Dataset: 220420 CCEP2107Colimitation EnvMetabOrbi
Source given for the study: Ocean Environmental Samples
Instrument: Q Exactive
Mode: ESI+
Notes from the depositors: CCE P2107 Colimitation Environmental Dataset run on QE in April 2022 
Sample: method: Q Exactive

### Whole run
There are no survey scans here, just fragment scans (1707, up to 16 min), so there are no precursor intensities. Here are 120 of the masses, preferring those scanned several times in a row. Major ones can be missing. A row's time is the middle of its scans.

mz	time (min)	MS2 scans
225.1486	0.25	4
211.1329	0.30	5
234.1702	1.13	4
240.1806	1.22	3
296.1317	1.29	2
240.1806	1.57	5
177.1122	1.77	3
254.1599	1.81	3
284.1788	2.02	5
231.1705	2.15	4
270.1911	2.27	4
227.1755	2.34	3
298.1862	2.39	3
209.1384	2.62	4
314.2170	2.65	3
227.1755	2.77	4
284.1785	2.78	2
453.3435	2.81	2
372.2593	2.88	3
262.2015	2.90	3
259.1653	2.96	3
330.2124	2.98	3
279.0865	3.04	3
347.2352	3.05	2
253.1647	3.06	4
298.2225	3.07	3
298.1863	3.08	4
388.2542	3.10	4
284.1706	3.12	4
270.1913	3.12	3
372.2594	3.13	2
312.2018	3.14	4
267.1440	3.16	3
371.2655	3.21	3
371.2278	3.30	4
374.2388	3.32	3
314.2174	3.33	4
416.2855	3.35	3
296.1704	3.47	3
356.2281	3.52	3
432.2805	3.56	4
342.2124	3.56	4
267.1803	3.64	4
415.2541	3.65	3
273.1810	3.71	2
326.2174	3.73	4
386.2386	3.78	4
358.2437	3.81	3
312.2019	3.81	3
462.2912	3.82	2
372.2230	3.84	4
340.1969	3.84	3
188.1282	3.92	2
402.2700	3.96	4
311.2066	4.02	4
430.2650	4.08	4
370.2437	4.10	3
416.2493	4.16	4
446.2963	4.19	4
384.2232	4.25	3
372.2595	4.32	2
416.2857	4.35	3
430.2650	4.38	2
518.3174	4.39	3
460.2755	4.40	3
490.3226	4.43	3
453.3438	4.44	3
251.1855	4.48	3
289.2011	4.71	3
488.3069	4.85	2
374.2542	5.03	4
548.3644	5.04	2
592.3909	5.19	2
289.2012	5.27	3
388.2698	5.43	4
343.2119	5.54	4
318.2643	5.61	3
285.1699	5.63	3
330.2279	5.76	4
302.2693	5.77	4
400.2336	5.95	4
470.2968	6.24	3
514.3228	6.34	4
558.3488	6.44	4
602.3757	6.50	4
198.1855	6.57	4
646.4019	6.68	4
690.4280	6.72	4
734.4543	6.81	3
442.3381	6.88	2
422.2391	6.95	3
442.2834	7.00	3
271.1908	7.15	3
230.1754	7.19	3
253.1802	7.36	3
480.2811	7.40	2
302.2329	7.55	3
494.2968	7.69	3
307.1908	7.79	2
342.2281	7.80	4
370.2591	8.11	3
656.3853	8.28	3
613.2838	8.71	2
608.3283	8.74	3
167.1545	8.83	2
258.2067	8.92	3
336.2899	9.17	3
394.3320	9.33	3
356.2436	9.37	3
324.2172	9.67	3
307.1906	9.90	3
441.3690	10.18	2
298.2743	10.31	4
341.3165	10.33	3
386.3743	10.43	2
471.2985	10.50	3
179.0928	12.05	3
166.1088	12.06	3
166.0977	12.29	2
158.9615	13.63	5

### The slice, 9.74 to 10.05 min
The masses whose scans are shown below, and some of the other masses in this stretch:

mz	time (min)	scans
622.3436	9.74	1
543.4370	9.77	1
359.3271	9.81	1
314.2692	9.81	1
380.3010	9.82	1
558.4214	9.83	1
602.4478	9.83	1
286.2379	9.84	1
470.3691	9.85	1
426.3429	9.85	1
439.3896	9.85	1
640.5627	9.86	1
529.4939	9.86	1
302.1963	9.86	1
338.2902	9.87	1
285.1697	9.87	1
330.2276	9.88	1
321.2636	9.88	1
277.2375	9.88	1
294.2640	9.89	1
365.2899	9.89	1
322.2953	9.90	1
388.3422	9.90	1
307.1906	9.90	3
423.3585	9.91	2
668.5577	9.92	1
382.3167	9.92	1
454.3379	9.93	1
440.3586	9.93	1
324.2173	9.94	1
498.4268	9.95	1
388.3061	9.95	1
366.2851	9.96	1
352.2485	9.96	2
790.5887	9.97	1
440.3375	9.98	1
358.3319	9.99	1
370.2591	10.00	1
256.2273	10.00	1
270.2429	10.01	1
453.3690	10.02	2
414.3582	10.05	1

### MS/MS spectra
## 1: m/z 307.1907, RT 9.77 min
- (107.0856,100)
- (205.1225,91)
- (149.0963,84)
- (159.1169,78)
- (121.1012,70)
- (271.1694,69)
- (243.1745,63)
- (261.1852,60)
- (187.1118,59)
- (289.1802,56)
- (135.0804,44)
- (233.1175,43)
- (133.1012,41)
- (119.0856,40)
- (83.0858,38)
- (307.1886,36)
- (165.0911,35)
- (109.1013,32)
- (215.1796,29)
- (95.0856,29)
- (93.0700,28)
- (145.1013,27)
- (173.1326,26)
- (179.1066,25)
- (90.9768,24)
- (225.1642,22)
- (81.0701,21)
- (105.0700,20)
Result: Composition C18H27O4+; not identified further. (p = 1.00).
Peak assignments:
81.0701 C6H9+
83.0858 C6H11+
93.0700 C7H9+
95.0856 C7H11+
105.0700 C8H9+
107.0856 C8H11+
109.1013 C8H13+
119.0856 C9H11+
121.1012 C9H13+
135.0804 C9H11O+
145.1013 C11H13+
149.0963 C10H13O+
159.1169 C12H15+
165.0911 C10H13O2+
173.1326 C13H17+
179.1066 C11H15O2+
187.1118 C13H15O+
205.1225 C13H17O2+
215.1796 C16H23+
225.1642 C17H21+
233.1175 C14H17O3+
243.1745 C17H23O+
261.1852 C17H25O2+
271.1694 C18H23O2+
289.1802 C18H25O3+
307.1886 C18H27O4+ precursor

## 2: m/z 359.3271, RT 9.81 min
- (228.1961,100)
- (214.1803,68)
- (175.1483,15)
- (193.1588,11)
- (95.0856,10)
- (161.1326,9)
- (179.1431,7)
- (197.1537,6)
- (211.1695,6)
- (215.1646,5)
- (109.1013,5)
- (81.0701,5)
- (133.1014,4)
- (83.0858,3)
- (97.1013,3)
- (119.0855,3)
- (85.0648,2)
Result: Ion formula probably C20H43N2O3+. The call may need more than this one scan. (p = 0.61).
Peak assignments:
81.0701 C6H9+
95.0856 C7H11+
109.1013 C8H13+
161.1326 C12H17+
175.1483 C13H19+
179.1431 C12H19O+
193.1588 C13H21O+
197.1537 C12H21O2+
214.1803 C12H24NO2+
215.1646 C12H23O3+
228.1961 C13H26NO2+

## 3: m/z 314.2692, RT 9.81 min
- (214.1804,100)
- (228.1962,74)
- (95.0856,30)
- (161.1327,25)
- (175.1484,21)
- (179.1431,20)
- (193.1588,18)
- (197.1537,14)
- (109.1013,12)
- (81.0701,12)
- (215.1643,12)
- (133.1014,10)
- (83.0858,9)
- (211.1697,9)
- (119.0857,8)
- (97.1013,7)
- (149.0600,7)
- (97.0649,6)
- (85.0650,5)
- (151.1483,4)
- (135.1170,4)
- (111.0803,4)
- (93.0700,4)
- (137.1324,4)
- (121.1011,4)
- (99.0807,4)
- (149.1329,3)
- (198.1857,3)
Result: Composition C18H36NO3+; not identified further. (p = 0.91).
Peak assignments:
81.0701 C6H9+
83.0858 C6H11+
85.0650 C5H9O+
95.0856 C7H11+
97.0649 C6H9O+
97.1013 C7H13+
109.1013 C8H13+
111.0803 C7H11O+
119.0857 C9H11+
135.1170 C10H15+
151.1483 C11H19+
161.1327 C12H17+
197.1537 C12H21O2+
211.1697 C13H23O2+
214.1804 C12H24NO2+
215.1643 C12H23O3+
228.1962 C13H26NO2+

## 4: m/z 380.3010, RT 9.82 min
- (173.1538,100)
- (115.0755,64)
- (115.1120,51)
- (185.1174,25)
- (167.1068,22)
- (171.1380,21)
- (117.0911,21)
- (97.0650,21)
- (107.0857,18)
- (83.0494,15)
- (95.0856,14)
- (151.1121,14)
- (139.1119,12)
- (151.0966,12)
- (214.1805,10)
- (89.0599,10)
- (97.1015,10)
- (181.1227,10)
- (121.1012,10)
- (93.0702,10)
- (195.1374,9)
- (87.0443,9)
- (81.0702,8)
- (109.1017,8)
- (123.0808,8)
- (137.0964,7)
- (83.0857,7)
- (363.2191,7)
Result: Likely formula C19H38O6 ([M+NH4]+, ion C19H42NO6+). (p = 0.91).
Peak assignments:
81.0702 C6H9+
83.0494 C5H7O+
83.0857 C6H11+
87.0443 C4H7O2+
89.0599 C4H9O2+
93.0702 C7H9+
95.0856 C7H11+
97.0650 C6H9O+
97.1015 C7H13+
107.0857 C8H11+
109.1017 C8H13+
115.0755 C6H11O2+
115.1120 C7H15O+
117.0911 C6H13O2+
121.1012 C9H13+
123.0808 C8H11O+
137.0964 C9H13O+
139.1119 C9H15O+
151.0966 C6H15O4+
151.1121 C10H15O+
167.1068 C10H15O2+
171.1380 C10H19O2+
173.1538 C10H21O2+
181.1227 C11H17O2+
185.1174 C10H17O3+
195.1374 C12H19O2+

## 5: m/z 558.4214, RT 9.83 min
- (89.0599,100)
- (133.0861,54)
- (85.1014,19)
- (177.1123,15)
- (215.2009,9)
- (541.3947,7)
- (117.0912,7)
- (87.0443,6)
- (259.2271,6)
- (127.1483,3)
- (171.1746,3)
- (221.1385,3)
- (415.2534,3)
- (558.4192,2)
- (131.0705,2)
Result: [M+NH4]+ of C27H56O10; best candidate, uncertain: CCCCCCCCCOCCOCCOCCOCCOCCOCCOCCOCCOCCO. (p = 0.70). Likely class: Organooxygen compounds.
Chance of each structure for C27H56O10 [M+NH4]+:
CCCCCCCCCOCCOCCOCCOCCOCCOCCOCCOCCOCCO, p=0.70
not listed, p=0.30
Peak assignments:
85.1014 C6H13+
87.0443 C4H7O2+
89.0599 C4H9O2+
117.0912 C6H13O2+
177.1123 C8H17O4+
215.2009 C13H27O2+
259.2271 C15H31O3+
541.3947 C27H57O10+
558.4192 C27H60NO10+ precursor

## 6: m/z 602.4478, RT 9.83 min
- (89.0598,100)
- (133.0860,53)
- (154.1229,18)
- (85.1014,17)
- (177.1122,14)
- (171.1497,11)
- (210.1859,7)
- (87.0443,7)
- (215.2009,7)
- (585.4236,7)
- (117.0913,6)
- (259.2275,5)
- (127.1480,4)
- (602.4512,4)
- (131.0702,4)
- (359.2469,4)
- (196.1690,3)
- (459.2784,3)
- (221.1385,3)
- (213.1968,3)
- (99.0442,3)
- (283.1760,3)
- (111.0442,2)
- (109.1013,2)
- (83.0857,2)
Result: Composition C29H64NO11+; not identified further. (p = 0.99). Likely class: Organooxygen compounds.
Peak assignments:
85.1014 C6H13+
87.0443 C4H7O2+
89.0598 C4H9O2+
117.0913 C6H13O2+
127.1480 C9H19+
131.0702 C6H11O3+
154.1229 C9H16NO+
177.1122 C8H17O4+
210.1859 C13H24NO+
215.2009 C13H27O2+
259.2275 C15H31O3+
602.4512 C29H64NO11+ precursor

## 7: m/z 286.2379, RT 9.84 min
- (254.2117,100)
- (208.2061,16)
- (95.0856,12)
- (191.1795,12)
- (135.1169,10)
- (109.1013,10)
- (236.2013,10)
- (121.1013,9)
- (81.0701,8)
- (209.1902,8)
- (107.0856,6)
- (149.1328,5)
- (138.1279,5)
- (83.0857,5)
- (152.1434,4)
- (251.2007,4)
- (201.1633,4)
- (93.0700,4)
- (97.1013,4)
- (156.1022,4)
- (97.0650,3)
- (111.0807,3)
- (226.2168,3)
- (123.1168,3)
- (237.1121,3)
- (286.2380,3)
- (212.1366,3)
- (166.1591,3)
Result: Composition C16H32NO3+; not identified further. (p = 1.00).
Peak assignments:
81.0701 C6H9+
83.0857 C6H11+
95.0856 C7H11+
107.0856 C8H11+
109.1013 C8H13+
121.1013 C9H13+
135.1169 C10H15+
138.1279 C9H16N+
149.1328 C11H17+
152.1434 C10H18N+
191.1795 C14H23+
201.1633 C15H21+
208.2061 C14H26N+
209.1902 C14H25O+
236.2013 C15H26NO+
251.2007 C16H27O2+
254.2117 C15H28NO2+
286.2380 C16H32NO3+ precursor

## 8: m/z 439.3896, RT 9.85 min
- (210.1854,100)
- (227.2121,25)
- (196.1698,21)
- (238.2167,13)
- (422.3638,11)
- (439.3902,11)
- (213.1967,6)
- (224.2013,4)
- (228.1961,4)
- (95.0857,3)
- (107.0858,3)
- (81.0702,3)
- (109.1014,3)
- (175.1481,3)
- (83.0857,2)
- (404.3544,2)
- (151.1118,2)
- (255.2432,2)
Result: Ion formula probably C26H51N2O3+. (p = 0.81).
Peak assignments:
196.1698 C12H22NO+
210.1854 C13H24NO+
213.1967 C12H25N2O+
227.2121 C13H27N2O+
238.2167 C15H28NO+
422.3638 C26H48NO3+
439.3902 C26H51N2O3+ precursor

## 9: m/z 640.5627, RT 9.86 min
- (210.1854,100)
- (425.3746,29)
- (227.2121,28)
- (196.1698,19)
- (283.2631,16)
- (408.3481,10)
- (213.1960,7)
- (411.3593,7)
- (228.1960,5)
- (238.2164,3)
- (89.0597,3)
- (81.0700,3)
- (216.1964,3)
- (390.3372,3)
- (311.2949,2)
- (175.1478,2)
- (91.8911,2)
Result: Ranked ion formulas (unconfirmed): C37H74N3O5+ 0.16.

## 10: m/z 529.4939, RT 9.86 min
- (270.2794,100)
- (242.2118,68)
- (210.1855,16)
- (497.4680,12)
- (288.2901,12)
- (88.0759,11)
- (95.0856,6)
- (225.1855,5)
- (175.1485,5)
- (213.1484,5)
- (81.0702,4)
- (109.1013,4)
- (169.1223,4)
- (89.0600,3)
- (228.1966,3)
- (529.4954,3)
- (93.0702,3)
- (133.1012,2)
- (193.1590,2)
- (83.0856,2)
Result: Ion formula probably C31H65N2O4+. (p = 0.53).
Peak assignments:
81.0702 C6H9+
88.0759 C4H10NO+
95.0856 C7H11+
109.1013 C8H13+
175.1485 C13H19+
210.1855 C13H24NO+
213.1484 C12H21O3+
225.1855 C14H25O2+
242.2118 C14H28NO2+
270.2794 C17H36NO+
288.2901 C17H38NO2+
497.4680 C30H61N2O3+
529.4954 C31H65N2O4+ precursor

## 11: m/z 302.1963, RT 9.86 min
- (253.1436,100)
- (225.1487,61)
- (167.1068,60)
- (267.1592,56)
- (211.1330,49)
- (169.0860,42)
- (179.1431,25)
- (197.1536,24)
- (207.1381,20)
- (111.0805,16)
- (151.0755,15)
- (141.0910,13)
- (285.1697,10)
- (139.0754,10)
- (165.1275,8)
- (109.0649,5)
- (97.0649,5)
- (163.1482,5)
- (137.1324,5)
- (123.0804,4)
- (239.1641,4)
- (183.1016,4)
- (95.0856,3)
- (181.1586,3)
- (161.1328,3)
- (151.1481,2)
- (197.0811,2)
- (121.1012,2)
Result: Composition C15H28NO5+; not identified further. (p = 1.00).
Peak assignments:
97.0649 C6H9O+
109.0649 C7H9O+
111.0805 C7H11O+
123.0804 C8H11O+
137.1324 C10H17+
139.0754 C8H11O2+
141.0910 C8H13O2+
151.0755 C9H11O2+
163.1482 C12H19+
165.1275 C11H17O+
167.1068 C10H15O2+
169.0860 C9H13O3+
179.1431 C12H19O+
197.1536 C12H21O2+
207.1381 C13H19O2+
211.1330 C12H19O3+
225.1487 C13H21O3+
253.1436 C14H21O4+
267.1592 C15H23O4+
285.1697 C15H25O5+

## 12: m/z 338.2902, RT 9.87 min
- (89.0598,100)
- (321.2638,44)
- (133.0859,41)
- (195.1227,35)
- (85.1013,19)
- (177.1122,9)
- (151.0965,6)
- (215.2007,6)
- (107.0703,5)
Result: Likely formula C17H36O5 ([M+NH4]+, ion C17H40NO5+). (p = 1.00). Likely class: Organooxygen compounds.
Chance of each structure for C17H36O5 [M+NH4]+:
2-[2-[2-(2-nonoxyethoxy)ethoxy]ethoxy]ethanol, CCCCCCCCCOCCOCCOCCOCCO, p=0.34
2-[2-[2-[2-(7-methyloctoxy)ethoxy]ethoxy]ethoxy]ethanol, CC(C)CCCCCCOCCOCCOCCOCCO, p=0.06
not listed, p=0.60
Peak assignments:
85.1013 C6H13+
107.0703 C4H11O3+
151.0965 C6H15O4+
195.1227 C8H19O5+
321.2638 C17H37O5+

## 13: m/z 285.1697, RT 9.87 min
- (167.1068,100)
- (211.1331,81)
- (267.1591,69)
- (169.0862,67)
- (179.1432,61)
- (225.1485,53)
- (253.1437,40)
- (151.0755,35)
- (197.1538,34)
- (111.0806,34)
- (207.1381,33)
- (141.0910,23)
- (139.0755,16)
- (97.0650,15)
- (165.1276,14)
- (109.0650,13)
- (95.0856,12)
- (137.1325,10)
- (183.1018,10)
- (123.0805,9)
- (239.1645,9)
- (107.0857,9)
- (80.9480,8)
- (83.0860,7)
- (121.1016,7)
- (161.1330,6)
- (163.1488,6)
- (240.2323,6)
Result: Composition C15H25O5+; not identified further. (p = 0.99).
Peak assignments:
83.0860 C6H11+
95.0856 C7H11+
97.0650 C6H9O+
107.0857 C8H11+
109.0650 C7H9O+
111.0806 C7H11O+
121.1016 C9H13+
123.0805 C8H11O+
137.1325 C10H17+
139.0755 C8H11O2+
141.0910 C8H13O2+
151.0755 C9H11O2+
161.1330 C12H17+
163.1488 C12H19+
165.1276 C11H17O+
167.1068 C10H15O2+
169.0862 C9H13O3+
179.1432 C12H19O+
183.1018 C10H15O3+
197.1538 C12H21O2+
207.1381 C13H19O2+
211.1331 C12H19O3+
225.1485 C13H21O3+
239.1645 C14H23O3+
253.1437 C14H21O4+
267.1591 C15H23O4+

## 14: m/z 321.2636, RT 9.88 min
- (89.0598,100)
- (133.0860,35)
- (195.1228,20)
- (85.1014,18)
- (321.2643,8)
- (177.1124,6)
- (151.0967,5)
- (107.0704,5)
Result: Elutes with scan 12, and together they fit one molecule, C17H36O5, as [M+NH4]+ there and [M+H]+ here. So this ion is probably C17H37O5+.
Peak assignments:
85.1014 C6H13+
107.0704 C4H11O3+
151.0967 C6H15O4+
195.1228 C8H19O5+
321.2643 C17H37O5+ precursor

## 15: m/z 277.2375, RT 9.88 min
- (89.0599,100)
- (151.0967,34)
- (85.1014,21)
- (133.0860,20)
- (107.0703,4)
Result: Composition C15H33O4+; not identified further. (p = 1.00).
Peak assignments:
85.1014 C6H13+
151.0967 C6H15O4+

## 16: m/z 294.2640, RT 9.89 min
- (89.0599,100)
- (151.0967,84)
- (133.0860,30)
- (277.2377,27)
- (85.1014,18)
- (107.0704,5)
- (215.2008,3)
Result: Likely formula C15H32O4 ([M+NH4]+, ion C15H36NO4+). (p = 0.99). Likely class: Organooxygen compounds.
Chance of each structure for C15H32O4 [M+NH4]+:
2-[2-(2-nonoxyethoxy)ethoxy]ethanol, CCCCCCCCCOCCOCCOCCO, p=0.45
2-[2-[2-(7-methyloctoxy)ethoxy]ethoxy]ethanol, CC(C)CCCCCCOCCOCCOCCO, p=0.04
not listed, p=0.51
Peak assignments:
85.1014 C6H13+
107.0704 C4H11O3+
151.0967 C6H15O4+
277.2377 C15H33O4+

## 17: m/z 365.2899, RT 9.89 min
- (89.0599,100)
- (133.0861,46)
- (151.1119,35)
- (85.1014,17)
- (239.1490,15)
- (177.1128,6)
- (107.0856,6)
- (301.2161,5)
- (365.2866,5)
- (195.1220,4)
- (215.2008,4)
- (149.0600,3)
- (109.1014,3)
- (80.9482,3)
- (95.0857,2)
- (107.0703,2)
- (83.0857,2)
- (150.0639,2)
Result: Likely formula C19H40O6 ([M+H]+, ion C19H41O6+). (p = 0.97). Likely class: Organooxygen compounds.
Chance of each structure for C19H40O6 [M+H]+:
3,6,9,12,15-Pentaoxatetracosan-1-ol, CCCCCCCCCOCCOCCOCCOCCOCCO, p=0.44
CCCCCC(C)CCOCCOCCOCCOCCOCCO, p=0.06
CCCCCCC(C)COCCOCCOCCOCCOCCO, p=0.04
CC(C)CCCCCCOCCOCCOCCOCCOCCO, p=0.04
CCC(C)CCCCCOCCOCCOCCOCCOCCO, p=0.03
not listed, p=0.39
Peak assignments:
85.1014 C6H13+
89.0599 C4H9O2+
107.0856 C8H11+
151.1119 C10H15O+
177.1128 C8H17O4+
195.1220 C8H19O5+
239.1490 C10H23O6+
365.2866 C19H41O6+ precursor

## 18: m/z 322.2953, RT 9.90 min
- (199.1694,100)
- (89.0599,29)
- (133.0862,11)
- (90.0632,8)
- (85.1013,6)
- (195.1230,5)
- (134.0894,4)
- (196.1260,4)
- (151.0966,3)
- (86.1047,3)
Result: Ion formula probably C17H40NO4+. The call may need more than this one scan. Much of the strong signal is not assigned to this ion.

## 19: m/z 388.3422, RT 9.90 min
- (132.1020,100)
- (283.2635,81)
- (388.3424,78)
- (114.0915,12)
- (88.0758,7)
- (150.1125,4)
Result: Composition C22H46NO4+; not identified further. (p = 1.00). Likely class: Fatty Acyls.
Peak assignments:
88.0758 C4H10NO+
114.0915 C6H12NO+
132.1020 C6H14NO2+
283.2635 C18H35O2+
388.3424 C22H46NO4+ precursor

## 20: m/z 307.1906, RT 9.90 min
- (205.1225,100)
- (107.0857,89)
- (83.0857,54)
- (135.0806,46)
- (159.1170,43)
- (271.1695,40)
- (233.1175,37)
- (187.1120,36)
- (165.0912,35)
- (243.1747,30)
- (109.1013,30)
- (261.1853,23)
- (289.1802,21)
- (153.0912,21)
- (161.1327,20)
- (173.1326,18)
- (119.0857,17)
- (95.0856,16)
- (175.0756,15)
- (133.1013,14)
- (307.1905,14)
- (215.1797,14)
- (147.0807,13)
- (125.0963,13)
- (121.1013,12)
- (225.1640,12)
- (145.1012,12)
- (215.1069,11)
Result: Composition C18H27O4+; not identified further. (p = 1.00).
Peak assignments:
83.0857 C6H11+
95.0856 C7H11+
107.0857 C8H11+
109.1013 C8H13+
119.0857 C9H11+
121.1013 C9H13+
125.0963 C8H13O+
135.0806 C9H11O+
145.1012 C11H13+
147.0807 C10H11O+
153.0912 C9H13O2+
159.1170 C12H15+
161.1327 C12H17+
165.0912 C10H13O2+
173.1326 C13H17+
175.0756 C11H11O2+
187.1120 C13H15O+
205.1225 C13H17O2+
215.1797 C16H23+
225.1640 C17H21+
233.1175 C14H17O3+
243.1747 C17H23O+
261.1853 C17H25O2+
271.1695 C18H23O2+
289.1802 C18H25O3+
307.1905 C18H27O4+ precursor

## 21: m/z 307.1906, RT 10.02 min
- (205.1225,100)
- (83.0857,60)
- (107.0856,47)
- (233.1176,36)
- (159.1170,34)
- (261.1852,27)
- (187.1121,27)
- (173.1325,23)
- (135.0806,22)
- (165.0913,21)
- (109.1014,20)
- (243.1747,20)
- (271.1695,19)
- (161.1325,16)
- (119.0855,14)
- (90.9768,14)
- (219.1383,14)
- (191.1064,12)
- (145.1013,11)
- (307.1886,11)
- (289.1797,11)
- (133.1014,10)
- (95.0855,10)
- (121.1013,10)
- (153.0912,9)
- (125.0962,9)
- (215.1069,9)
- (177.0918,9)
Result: Composition C18H27O4+; not identified further. (p = 1.00).
Peak assignments:
83.0857 C6H11+
95.0855 C7H11+
107.0856 C8H11+
109.1014 C8H13+
119.0855 C9H11+
121.1013 C9H13+
125.0962 C8H13O+
135.0806 C9H11O+
145.1013 C11H13+
153.0912 C9H13O2+
159.1170 C12H15+
161.1325 C12H17+
165.0913 C10H13O2+
173.1325 C13H17+
177.0918 C11H13O2+
187.1121 C13H15O+
191.1064 C12H15O2+
205.1225 C13H17O2+
219.1383 C14H19O2+
233.1176 C14H17O3+
243.1747 C17H23O+
261.1852 C17H25O2+
271.1695 C18H23O2+
289.1797 C18H25O3+
307.1886 C18H27O4+ precursor

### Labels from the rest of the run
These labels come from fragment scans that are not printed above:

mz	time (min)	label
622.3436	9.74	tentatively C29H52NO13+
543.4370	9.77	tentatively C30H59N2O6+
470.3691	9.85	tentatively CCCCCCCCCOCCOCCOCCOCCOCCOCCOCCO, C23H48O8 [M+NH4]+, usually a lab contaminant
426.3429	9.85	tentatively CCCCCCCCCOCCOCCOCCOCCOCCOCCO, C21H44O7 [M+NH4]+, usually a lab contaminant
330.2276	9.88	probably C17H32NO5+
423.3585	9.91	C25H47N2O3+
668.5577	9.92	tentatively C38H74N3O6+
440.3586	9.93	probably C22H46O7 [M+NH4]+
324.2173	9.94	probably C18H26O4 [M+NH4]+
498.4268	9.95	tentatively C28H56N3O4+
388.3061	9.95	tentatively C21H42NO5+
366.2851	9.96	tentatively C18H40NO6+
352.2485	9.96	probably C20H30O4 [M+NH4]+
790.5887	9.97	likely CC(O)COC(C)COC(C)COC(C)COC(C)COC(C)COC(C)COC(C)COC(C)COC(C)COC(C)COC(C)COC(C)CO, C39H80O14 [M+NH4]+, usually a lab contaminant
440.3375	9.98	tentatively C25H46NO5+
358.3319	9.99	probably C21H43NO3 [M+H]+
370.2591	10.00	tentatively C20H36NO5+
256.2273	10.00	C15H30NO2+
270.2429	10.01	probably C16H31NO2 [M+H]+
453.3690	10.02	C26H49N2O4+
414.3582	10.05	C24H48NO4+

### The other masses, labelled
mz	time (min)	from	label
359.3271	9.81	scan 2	tentatively C20H43N2O3+
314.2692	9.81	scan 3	C18H36NO3+
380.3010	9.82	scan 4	probably C19H38O6 [M+NH4]+
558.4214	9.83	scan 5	tentatively CCCCCCCCCOCCOCCOCCOCCOCCOCCOCCOCCOCCO, C27H56O10 [M+NH4]+, usually a lab contaminant
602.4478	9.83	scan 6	C29H64NO11+
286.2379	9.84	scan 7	C16H32NO3+
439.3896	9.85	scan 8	tentatively C26H51N2O3+
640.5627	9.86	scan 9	not assigned
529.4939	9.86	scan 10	tentatively C31H65N2O4+
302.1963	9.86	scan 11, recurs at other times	C15H28NO5+ (perhaps background, or a peak's tail)
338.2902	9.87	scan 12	probably C17H36O5 [M+NH4]+, in a PEG-type series, so probably a contaminant
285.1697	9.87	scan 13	C15H25O5+
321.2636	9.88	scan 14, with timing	probably [M+H]+ of the molecule that gives 338.2902 (C17H36O5), in a PEG-type series, so probably a contaminant
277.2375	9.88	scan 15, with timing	probably [M+H]+ of the molecule that gives 294.2640 (C15H32O4), in a PEG-type series, so probably a contaminant
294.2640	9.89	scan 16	probably C15H32O4 [M+NH4]+, in a PEG-type series, so probably a contaminant
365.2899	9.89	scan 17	probably C19H40O6 [M+H]+
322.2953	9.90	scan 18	tentatively C17H40NO4+ (the spectrum may be mixed)
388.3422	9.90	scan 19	C22H46NO4+
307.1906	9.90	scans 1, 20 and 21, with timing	probably [M+H]+ of the molecule that gives 324.2173 (C18H26O4)
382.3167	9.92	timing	probably [M+NH4]+ of the molecule that gives 365.2899 (C19H40O6)
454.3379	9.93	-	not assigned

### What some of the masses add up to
- At 9.87 min, 2 masses probably come from one molecule, C17H36O5, in a PEG-type series, so probably a contaminant: 338.2902 [M+NH4]+ and 321.2636 [M+H]+.
- At 9.89 min, 2 masses probably come from one molecule, C15H32O4, in a PEG-type series, so probably a contaminant: 294.2640 [M+NH4]+ and 277.2375 [M+H]+.
- At 9.89 min, 2 masses probably come from one molecule, C19H40O6: 365.2899 [M+H]+ and 382.3167 [M+NH4]+.
- At 9.94 min, 2 masses probably come from one molecule, C18H26O4: 324.2173 [M+NH4]+ and 307.1906 [M+H]+.